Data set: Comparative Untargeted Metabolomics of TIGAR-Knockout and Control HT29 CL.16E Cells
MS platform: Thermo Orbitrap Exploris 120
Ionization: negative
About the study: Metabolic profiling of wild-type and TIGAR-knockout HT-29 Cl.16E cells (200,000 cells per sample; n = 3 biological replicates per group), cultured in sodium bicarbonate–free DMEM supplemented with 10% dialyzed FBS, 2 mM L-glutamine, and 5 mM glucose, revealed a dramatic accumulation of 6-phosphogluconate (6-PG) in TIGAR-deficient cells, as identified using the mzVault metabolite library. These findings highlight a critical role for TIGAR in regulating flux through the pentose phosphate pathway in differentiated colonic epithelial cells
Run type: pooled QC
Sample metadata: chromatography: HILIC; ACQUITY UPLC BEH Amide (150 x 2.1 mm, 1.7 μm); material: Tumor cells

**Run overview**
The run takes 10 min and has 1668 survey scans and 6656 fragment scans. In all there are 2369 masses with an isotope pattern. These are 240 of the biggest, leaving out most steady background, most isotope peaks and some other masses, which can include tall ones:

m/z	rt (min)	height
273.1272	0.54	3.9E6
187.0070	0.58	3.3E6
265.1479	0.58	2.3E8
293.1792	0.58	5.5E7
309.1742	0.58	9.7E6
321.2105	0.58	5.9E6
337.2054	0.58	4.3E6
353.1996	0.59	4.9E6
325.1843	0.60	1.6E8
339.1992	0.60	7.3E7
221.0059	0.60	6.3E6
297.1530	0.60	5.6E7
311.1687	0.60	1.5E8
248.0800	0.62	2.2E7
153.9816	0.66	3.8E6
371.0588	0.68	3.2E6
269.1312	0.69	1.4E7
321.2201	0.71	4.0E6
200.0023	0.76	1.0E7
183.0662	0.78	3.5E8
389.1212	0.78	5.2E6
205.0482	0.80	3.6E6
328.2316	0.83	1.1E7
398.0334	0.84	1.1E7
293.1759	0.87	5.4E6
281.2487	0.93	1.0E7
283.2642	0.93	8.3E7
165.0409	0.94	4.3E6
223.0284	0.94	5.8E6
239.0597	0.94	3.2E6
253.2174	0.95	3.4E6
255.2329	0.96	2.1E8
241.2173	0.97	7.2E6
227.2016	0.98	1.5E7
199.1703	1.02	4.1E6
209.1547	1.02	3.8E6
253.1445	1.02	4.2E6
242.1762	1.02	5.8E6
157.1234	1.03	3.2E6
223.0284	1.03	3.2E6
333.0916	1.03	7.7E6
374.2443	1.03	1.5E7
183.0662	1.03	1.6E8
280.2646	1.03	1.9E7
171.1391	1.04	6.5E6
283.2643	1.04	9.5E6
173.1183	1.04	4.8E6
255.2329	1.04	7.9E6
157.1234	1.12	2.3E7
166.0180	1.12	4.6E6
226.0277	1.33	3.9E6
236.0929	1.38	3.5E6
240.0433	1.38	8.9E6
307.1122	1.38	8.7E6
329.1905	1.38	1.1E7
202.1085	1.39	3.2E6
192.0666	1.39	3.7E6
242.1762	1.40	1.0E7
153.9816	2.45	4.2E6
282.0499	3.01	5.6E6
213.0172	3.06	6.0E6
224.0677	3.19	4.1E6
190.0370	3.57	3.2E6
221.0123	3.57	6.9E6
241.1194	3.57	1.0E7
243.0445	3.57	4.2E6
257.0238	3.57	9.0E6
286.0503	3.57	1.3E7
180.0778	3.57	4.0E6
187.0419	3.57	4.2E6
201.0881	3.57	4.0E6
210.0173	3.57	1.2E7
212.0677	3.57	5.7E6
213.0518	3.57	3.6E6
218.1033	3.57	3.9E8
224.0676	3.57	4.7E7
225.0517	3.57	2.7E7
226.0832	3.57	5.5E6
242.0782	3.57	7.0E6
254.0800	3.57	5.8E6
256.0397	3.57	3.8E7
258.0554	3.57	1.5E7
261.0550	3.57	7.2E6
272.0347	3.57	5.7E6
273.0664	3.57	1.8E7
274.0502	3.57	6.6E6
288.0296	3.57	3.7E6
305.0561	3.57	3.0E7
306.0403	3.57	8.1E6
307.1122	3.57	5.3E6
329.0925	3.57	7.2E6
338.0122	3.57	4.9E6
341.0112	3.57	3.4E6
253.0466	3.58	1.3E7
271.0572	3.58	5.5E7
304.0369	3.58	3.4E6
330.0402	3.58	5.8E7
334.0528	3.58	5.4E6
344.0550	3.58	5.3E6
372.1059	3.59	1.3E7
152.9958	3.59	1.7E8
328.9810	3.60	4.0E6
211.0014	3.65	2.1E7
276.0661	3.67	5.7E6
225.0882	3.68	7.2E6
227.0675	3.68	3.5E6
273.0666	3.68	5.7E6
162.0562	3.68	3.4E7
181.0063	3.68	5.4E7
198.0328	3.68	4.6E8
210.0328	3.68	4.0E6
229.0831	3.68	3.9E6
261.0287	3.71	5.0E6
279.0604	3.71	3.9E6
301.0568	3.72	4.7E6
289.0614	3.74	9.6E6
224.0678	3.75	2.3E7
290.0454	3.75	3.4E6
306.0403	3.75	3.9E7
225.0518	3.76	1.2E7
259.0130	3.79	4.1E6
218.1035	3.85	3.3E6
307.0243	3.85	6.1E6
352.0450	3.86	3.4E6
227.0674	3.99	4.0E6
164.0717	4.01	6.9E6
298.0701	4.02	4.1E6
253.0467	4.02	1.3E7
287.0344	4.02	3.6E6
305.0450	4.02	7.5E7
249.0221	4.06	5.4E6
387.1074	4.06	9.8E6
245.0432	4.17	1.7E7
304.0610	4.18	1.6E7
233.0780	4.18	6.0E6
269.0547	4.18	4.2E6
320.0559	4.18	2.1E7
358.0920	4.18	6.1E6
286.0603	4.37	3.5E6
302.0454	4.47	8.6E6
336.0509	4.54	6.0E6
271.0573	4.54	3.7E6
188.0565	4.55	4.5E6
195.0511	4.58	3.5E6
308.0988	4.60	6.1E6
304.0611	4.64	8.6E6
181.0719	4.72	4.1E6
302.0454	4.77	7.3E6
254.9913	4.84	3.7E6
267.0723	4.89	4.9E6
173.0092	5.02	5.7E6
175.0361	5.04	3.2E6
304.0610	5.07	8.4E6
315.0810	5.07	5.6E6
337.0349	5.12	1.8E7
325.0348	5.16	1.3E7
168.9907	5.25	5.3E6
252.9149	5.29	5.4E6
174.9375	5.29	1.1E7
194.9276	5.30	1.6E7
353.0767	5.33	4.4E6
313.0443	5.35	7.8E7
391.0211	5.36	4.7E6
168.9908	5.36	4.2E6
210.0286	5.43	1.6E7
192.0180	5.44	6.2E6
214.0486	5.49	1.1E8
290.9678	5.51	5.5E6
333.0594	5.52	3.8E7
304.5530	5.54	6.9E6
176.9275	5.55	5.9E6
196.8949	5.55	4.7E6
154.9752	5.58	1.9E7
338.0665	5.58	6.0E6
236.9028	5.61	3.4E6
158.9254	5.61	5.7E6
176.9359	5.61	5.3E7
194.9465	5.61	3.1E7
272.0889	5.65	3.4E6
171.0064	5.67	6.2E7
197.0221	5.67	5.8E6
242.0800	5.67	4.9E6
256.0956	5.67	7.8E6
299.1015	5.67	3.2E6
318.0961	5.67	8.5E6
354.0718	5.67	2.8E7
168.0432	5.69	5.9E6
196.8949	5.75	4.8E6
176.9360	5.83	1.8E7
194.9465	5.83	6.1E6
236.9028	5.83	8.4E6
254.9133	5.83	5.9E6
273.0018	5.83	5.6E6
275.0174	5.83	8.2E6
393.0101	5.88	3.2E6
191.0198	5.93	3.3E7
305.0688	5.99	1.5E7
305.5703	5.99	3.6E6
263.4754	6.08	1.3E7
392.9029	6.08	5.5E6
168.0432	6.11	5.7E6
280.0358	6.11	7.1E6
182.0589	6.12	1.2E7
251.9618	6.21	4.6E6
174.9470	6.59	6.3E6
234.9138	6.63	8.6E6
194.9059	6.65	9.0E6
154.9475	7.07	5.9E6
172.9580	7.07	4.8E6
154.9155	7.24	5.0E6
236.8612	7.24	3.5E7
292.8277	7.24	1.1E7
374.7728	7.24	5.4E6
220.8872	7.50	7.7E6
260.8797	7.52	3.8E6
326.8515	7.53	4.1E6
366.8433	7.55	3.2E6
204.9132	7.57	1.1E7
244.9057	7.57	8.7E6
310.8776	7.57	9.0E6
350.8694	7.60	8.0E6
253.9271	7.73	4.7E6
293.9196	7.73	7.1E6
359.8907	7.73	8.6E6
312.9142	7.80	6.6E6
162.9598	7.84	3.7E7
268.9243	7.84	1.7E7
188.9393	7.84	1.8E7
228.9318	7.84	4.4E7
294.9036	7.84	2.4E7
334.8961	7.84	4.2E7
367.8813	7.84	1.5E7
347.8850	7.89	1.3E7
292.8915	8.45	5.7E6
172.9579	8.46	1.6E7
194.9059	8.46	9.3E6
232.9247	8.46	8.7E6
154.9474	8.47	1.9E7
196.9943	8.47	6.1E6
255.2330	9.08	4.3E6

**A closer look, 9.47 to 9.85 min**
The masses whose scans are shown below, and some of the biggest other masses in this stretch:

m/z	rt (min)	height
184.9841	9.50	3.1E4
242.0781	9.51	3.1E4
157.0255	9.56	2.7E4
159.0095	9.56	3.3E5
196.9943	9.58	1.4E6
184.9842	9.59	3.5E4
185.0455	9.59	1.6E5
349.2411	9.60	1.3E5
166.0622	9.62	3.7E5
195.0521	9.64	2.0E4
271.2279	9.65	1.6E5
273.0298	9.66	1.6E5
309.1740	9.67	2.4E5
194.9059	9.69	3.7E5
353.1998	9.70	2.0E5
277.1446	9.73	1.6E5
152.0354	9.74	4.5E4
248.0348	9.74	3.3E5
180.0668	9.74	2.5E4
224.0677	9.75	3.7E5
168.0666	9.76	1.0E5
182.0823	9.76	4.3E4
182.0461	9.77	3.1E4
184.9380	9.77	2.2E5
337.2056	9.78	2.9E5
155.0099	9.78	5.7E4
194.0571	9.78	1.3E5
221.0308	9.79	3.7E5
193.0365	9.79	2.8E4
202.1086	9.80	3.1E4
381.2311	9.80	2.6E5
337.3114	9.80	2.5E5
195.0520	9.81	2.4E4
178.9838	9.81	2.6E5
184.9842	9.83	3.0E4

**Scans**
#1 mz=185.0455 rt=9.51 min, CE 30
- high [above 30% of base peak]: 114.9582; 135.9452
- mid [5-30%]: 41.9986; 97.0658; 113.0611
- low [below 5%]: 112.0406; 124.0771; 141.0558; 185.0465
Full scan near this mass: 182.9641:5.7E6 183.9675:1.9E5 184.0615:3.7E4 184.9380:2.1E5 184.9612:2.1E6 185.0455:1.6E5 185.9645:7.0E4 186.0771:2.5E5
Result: Fragment formulas: 141.0558 C7H9O3-, 113.0611 C6H9O2-, 97.0658 C6H9O-. Best ion formula, uncertain: C8H9O5-. Some main peaks are unassigned, so the spectrum may be mixed. The spectrum may be mixed.

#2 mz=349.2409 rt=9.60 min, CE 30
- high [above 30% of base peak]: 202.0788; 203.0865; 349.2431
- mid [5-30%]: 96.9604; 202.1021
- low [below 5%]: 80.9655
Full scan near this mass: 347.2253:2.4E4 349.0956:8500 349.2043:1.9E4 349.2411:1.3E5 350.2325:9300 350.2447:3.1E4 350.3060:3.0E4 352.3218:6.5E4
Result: Tentative formulas, best first: C22H29N4- 0.18.

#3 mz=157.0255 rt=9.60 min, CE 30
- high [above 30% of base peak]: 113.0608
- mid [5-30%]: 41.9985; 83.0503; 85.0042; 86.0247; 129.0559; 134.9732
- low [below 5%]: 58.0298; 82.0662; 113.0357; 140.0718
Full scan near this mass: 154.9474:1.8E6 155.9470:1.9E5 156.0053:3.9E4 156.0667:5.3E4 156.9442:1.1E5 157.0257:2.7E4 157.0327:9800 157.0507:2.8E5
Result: Small ions: 86.0247 C3H4NO2-. The spectrum may be mixed.

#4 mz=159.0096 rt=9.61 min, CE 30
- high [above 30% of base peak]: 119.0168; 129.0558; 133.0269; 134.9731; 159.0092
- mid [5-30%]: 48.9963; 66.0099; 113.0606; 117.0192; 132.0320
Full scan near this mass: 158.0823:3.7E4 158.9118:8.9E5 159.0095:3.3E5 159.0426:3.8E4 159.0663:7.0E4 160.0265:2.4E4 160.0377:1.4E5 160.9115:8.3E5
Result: No confident match or formula. The spectrum may be mixed.

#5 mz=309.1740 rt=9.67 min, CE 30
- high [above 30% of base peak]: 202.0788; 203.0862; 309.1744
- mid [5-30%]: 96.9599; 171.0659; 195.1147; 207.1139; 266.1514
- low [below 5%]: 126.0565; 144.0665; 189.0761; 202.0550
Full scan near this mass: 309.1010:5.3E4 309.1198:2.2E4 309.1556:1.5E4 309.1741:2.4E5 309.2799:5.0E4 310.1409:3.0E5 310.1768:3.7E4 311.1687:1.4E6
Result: Unknown.

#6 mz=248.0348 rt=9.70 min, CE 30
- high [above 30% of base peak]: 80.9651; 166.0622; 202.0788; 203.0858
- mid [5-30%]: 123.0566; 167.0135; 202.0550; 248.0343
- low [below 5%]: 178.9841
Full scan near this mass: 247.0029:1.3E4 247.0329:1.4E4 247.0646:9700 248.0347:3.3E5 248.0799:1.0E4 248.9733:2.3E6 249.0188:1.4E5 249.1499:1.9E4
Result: Assigned ions: 167.0135 C3H7N2O4S-, 166.0622 C7H8N3O2-, 123.0566 C6H7N2O-, 80.9651 HO3S-. Best ion formula, uncertain: C7H10N3O5S-.

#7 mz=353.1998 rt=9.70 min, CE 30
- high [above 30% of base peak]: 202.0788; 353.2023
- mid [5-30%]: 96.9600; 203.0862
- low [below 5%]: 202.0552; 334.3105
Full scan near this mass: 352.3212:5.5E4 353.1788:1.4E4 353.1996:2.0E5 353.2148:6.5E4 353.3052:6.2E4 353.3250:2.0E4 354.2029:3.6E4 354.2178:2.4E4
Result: Likely copper adduct ion: CuC16H36NO3-. Estimated probability 0.57.

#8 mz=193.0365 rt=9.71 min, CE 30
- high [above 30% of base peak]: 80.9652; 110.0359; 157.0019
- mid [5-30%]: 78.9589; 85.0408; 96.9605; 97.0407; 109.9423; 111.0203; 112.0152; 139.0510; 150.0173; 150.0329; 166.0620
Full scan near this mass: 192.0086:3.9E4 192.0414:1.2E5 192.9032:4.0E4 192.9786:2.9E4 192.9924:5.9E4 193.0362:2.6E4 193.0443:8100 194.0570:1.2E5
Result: Small ions: 111.0203 C4H3N2O2-, 110.0359 C4H4N3O-, 97.0407 C4H5N2O-, 85.0408 C3H5N2O-. The spectrum may be mixed.

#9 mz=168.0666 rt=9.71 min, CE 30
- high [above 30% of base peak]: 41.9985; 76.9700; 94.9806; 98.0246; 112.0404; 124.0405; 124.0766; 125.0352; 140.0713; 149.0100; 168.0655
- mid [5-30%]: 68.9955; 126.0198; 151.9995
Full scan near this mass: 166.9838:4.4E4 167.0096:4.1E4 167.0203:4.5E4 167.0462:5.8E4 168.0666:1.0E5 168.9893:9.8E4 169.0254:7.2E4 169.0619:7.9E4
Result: Neutral losses: CO to 140.0713, C3H6 to 126.0198, CO2 to 124.0766. Fragment formulas: 124.0766 C7H10NO-, 112.0404 C5H6NO2-, 41.9985 CNO-. Best ion formula, uncertain: C8H10NO3-. The spectrum may be mixed.

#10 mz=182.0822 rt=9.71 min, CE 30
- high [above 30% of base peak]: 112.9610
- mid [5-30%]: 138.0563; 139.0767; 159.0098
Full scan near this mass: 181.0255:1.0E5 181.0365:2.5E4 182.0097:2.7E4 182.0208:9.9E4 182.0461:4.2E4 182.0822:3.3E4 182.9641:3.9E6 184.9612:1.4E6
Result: Best ion formula, uncertain: C9H12NO3-. This ion alone may not settle the call. Some main peaks are unassigned, so the spectrum may be mixed. The spectrum may be mixed.

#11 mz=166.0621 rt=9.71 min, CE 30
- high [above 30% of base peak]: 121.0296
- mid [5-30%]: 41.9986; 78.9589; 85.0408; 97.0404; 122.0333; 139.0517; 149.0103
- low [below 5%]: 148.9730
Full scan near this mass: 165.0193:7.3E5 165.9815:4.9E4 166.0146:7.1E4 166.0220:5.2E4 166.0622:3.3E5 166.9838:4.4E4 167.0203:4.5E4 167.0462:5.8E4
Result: Assigned product ions: 97.0404 C4H5N2O-, 85.0408 C3H5N2O-, 41.9986 CNO-. Composition C7H8N3O2-; not identified further.

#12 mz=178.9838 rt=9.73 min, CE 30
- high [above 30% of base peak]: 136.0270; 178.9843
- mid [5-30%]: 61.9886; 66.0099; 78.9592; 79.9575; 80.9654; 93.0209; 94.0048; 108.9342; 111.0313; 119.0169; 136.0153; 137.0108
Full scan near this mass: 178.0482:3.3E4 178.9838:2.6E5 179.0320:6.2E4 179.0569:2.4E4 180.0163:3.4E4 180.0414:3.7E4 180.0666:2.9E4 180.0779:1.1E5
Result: Unknown.

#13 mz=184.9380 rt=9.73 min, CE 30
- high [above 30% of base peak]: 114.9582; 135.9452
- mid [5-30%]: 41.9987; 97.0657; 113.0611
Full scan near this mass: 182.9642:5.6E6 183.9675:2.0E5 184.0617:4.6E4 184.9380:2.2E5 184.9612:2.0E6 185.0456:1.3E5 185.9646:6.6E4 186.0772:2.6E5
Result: Unassigned. The spectrum may be mixed.

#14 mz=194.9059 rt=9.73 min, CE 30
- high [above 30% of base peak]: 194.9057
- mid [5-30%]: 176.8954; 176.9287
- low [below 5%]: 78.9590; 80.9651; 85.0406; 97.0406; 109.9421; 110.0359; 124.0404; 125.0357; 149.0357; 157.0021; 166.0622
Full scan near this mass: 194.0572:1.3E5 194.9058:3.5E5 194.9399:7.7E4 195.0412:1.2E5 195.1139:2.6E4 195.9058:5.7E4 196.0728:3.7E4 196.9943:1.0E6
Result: Reads as inorganic or metal-containing ion. Estimated probability 0.80.

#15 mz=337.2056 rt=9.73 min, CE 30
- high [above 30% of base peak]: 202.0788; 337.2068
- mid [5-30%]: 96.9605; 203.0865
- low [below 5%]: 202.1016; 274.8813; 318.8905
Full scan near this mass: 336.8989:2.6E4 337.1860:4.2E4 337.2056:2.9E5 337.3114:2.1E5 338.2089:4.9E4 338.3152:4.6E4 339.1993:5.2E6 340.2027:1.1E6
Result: Likely calcium adduct ion: CaC18H33O3-. Estimated probability 0.63.

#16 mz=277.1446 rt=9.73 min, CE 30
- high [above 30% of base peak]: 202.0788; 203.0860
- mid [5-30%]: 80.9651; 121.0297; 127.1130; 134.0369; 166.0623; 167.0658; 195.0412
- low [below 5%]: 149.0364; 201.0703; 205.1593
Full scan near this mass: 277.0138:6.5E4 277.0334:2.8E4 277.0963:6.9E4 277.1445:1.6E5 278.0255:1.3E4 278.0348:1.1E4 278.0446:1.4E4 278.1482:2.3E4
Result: Assigned ions: 205.1593 C14H21O-, 127.1130 C8H15O-, 121.0297 C7H5O2-. Composition C16H21O4-; not identified further. The spectrum may be mixed.

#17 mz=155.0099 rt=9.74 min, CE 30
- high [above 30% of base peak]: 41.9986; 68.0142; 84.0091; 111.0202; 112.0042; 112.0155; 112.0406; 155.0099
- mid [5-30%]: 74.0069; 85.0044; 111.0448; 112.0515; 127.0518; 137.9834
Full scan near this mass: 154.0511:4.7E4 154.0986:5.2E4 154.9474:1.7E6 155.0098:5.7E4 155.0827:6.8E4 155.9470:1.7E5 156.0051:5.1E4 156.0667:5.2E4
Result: Neutral losses: HNCO to 112.0042, CO2 to 111.0202. Small ions: 112.0042 C4H2NO3-, 111.0202 C4H3N2O2-, 84.0091 C3H2NO2-, 68.0142 C3H2NO-. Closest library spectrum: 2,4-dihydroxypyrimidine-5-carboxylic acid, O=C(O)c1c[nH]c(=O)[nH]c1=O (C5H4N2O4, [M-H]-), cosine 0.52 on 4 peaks; too weak to name it. The spectrum may be mixed.

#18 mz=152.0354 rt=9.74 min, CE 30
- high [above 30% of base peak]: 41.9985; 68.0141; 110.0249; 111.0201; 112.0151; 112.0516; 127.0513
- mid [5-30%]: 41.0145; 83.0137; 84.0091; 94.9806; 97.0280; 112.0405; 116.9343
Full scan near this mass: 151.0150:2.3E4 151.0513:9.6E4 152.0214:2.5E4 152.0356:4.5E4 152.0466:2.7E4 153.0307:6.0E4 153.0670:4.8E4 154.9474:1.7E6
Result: Neutral losses: C2H2O to 110.0249. Peaks explained: 110.0249 C5H4NO2-, 84.0091 C3H2NO2-, 68.0141 C3H2NO-, 41.9985 CNO-. C7H6NO3-; most likely C7H7NO3 as [M-H]-. No structure assigned. Some main peaks are unassigned, so the spectrum may be mixed. The spectrum may be mixed.

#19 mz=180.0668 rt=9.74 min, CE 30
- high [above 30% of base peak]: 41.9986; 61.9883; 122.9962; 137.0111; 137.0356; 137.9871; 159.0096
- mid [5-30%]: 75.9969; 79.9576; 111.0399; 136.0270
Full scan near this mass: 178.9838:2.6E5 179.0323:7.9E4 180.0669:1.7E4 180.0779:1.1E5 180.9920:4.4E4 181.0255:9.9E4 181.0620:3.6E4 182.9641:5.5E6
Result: Best ion formula, uncertain: C9H10NO3-. This scan alone may not settle the call. The spectrum may be mixed.

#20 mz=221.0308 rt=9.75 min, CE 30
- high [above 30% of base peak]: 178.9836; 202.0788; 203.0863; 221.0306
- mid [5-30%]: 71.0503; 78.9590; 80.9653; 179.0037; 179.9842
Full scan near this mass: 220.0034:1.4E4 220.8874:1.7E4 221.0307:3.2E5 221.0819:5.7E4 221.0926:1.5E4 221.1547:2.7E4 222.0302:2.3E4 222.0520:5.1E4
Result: Neutral losses: C3H6 to 178.9836.

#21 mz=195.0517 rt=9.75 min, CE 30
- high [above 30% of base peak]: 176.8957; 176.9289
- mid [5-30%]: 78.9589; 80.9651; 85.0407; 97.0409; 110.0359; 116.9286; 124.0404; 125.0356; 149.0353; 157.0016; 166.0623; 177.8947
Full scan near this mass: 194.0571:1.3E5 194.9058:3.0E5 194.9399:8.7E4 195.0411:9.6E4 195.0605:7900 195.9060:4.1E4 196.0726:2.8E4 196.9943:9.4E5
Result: Small ions: 149.0353 C7H5N2O2-, 125.0356 C5H5N2O2-, 124.0404 C6H6NO2-, 110.0359 C4H4N3O-, 85.0407 C3H5N2O-. The spectrum may be mixed.

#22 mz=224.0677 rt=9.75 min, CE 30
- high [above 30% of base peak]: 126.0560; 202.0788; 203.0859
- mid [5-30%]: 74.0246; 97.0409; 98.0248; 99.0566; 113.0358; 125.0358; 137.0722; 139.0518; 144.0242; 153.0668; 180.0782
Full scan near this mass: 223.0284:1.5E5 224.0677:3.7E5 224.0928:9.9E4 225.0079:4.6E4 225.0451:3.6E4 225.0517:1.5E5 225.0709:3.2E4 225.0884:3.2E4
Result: Assigned ions: 126.0560 C6H8NO2-, 113.0358 C4H5N2O2-. Best ion formula, uncertain: C9H10N3O4-.

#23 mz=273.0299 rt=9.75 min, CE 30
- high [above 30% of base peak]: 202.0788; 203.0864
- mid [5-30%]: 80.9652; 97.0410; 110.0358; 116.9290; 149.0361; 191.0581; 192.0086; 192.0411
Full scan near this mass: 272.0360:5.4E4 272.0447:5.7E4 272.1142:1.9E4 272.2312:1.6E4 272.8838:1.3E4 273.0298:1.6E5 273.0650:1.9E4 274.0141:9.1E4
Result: Fragment formulas: 192.0411 C8H6N3O3-, 192.0086 C4H6N3O4S-, 110.0358 C4H4N3O-. Best ion formula, uncertain: C8H9N4O5S-. Some main peaks are unassigned, so the spectrum may be mixed.

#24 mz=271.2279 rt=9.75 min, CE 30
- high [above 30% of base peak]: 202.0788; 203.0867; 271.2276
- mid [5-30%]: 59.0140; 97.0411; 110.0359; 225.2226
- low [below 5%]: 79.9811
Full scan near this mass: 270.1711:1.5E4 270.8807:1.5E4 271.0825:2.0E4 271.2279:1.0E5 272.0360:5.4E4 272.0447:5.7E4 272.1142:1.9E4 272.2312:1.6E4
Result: Neutral losses: CH2O2 to 225.2226. Assigned ions: 225.2226 C15H29O-, 59.0140 C2H3O2-. Best ion formula, uncertain: C16H31O3-. Some main peaks are unassigned, so the spectrum may be mixed.

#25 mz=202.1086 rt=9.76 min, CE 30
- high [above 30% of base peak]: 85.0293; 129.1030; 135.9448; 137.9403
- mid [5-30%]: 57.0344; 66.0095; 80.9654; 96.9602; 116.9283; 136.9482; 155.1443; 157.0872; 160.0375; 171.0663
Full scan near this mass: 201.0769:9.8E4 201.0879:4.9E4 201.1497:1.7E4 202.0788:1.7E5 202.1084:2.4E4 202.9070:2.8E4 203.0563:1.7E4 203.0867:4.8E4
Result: Best ion formula, uncertain: C9H16NO4-. This scan alone may not settle the call. Some main peaks are unassigned, so the spectrum may be mixed. The spectrum may be mixed.

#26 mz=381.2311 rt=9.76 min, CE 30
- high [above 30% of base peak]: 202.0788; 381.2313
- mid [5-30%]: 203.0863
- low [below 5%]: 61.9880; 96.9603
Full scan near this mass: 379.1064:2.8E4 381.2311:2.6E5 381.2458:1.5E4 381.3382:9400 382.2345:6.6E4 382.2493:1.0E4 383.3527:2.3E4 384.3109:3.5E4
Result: Tentative formulas, best first: C18H37O6S- 0.31.

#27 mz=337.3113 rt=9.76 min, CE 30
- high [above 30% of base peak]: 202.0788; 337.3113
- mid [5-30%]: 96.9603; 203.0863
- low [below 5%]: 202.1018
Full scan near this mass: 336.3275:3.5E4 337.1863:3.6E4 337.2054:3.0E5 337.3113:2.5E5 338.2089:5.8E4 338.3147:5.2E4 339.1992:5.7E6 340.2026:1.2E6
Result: Composition C22H41O2-; not identified further. The spectrum may be mixed.

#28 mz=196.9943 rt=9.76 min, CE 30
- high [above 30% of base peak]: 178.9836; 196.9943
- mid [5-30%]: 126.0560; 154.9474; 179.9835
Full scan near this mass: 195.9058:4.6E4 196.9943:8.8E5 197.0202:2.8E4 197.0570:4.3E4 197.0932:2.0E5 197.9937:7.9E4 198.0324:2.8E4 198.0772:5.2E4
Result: Neutral losses: H2O to 178.9836, C3H6 to 154.9474. Tentative formulas, best first: C5H9O4S2- 0.58. Top candidate: [M-H]- of C5H10O4S2.

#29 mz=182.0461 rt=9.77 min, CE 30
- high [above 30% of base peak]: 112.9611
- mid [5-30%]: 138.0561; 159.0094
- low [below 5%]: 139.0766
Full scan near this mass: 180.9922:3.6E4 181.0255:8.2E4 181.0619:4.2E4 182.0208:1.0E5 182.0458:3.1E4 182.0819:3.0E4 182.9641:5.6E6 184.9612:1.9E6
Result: Best ion formula, uncertain: C8H8NO4-. This ion alone may not settle the call. Some main peaks are unassigned, so the spectrum may be mixed. The spectrum may be mixed.

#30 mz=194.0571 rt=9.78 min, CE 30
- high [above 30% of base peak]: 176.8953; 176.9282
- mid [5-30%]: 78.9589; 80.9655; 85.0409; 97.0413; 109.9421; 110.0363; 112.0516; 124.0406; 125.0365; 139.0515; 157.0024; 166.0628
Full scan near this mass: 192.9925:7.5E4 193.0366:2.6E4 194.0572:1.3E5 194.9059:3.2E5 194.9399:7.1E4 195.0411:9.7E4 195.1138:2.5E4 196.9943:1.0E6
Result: Neutral losses: CO to 166.0628. Small ions: 139.0515 C6H7N2O2-, 124.0406 C6H6NO2-, 112.0516 C4H6N3O-, 110.0363 C4H4N3O-, 85.0409 C3H5N2O-.

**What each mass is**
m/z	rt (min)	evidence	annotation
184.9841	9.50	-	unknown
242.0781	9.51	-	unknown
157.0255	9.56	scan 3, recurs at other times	unknown (perhaps background, or a peak's tail)
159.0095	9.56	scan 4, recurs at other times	unknown (perhaps background, or a peak's tail)
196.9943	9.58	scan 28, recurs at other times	unknown (perhaps background, or a peak's tail)
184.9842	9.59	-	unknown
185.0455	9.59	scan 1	tentatively C8H9O5- (the spectrum may be mixed)
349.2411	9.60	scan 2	unknown
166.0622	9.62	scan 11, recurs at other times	probably C7H8N3O2- (perhaps background, or a peak's tail)
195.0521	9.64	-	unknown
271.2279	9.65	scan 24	tentatively C16H31O3- (the spectrum may be mixed)
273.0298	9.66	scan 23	tentatively C8H9N4O5S- (the spectrum may be mixed)
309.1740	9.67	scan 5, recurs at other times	unknown (perhaps background, or a peak's tail)
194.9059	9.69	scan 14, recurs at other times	probably an inorganic or metal-containing ion (perhaps background, or a peak's tail)
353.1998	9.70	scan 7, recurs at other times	probably a copper adduct ion (perhaps background, or a peak's tail)
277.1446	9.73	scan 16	probably C16H21O4- (the spectrum may be mixed)
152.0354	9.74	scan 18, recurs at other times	probably C7H7NO3 [M-H]- (the spectrum may be mixed) (perhaps background, or a peak's tail)
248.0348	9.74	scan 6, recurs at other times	tentatively C7H10N3O5S- (perhaps background, or a peak's tail)
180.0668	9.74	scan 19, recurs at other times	tentatively C9H10NO3- (the spectrum may be mixed) (perhaps background, or a peak's tail)
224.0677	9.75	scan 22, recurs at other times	tentatively C9H10N3O4- (perhaps background, or a peak's tail)
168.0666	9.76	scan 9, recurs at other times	tentatively C8H10NO3- (the spectrum may be mixed) (perhaps background, or a peak's tail)
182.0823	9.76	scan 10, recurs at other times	tentatively C9H12NO3- (the spectrum may be mixed) (perhaps background, or a peak's tail)
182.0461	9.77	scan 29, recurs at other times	tentatively C8H8NO4- (the spectrum may be mixed) (perhaps background, or a peak's tail)
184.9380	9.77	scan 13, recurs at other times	unknown (perhaps background, or a peak's tail)
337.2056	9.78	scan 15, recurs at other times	probably a calcium adduct ion (perhaps background, or a peak's tail)
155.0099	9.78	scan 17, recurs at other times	unknown (perhaps background, or a peak's tail)
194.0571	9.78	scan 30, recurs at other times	unknown (perhaps background, or a peak's tail)
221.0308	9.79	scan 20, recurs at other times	unknown (perhaps background, or a peak's tail)
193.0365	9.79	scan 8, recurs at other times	unknown (perhaps background, or a peak's tail)
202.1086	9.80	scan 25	tentatively C9H16NO4- (the spectrum may be mixed)
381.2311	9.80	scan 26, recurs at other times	unknown (perhaps background, or a peak's tail)
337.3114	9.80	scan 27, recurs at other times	probably C22H41O2- (the spectrum may be mixed) (perhaps background, or a peak's tail)
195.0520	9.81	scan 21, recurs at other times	unknown (perhaps background, or a peak's tail)
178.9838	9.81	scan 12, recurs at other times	unknown (perhaps background, or a peak's tail)
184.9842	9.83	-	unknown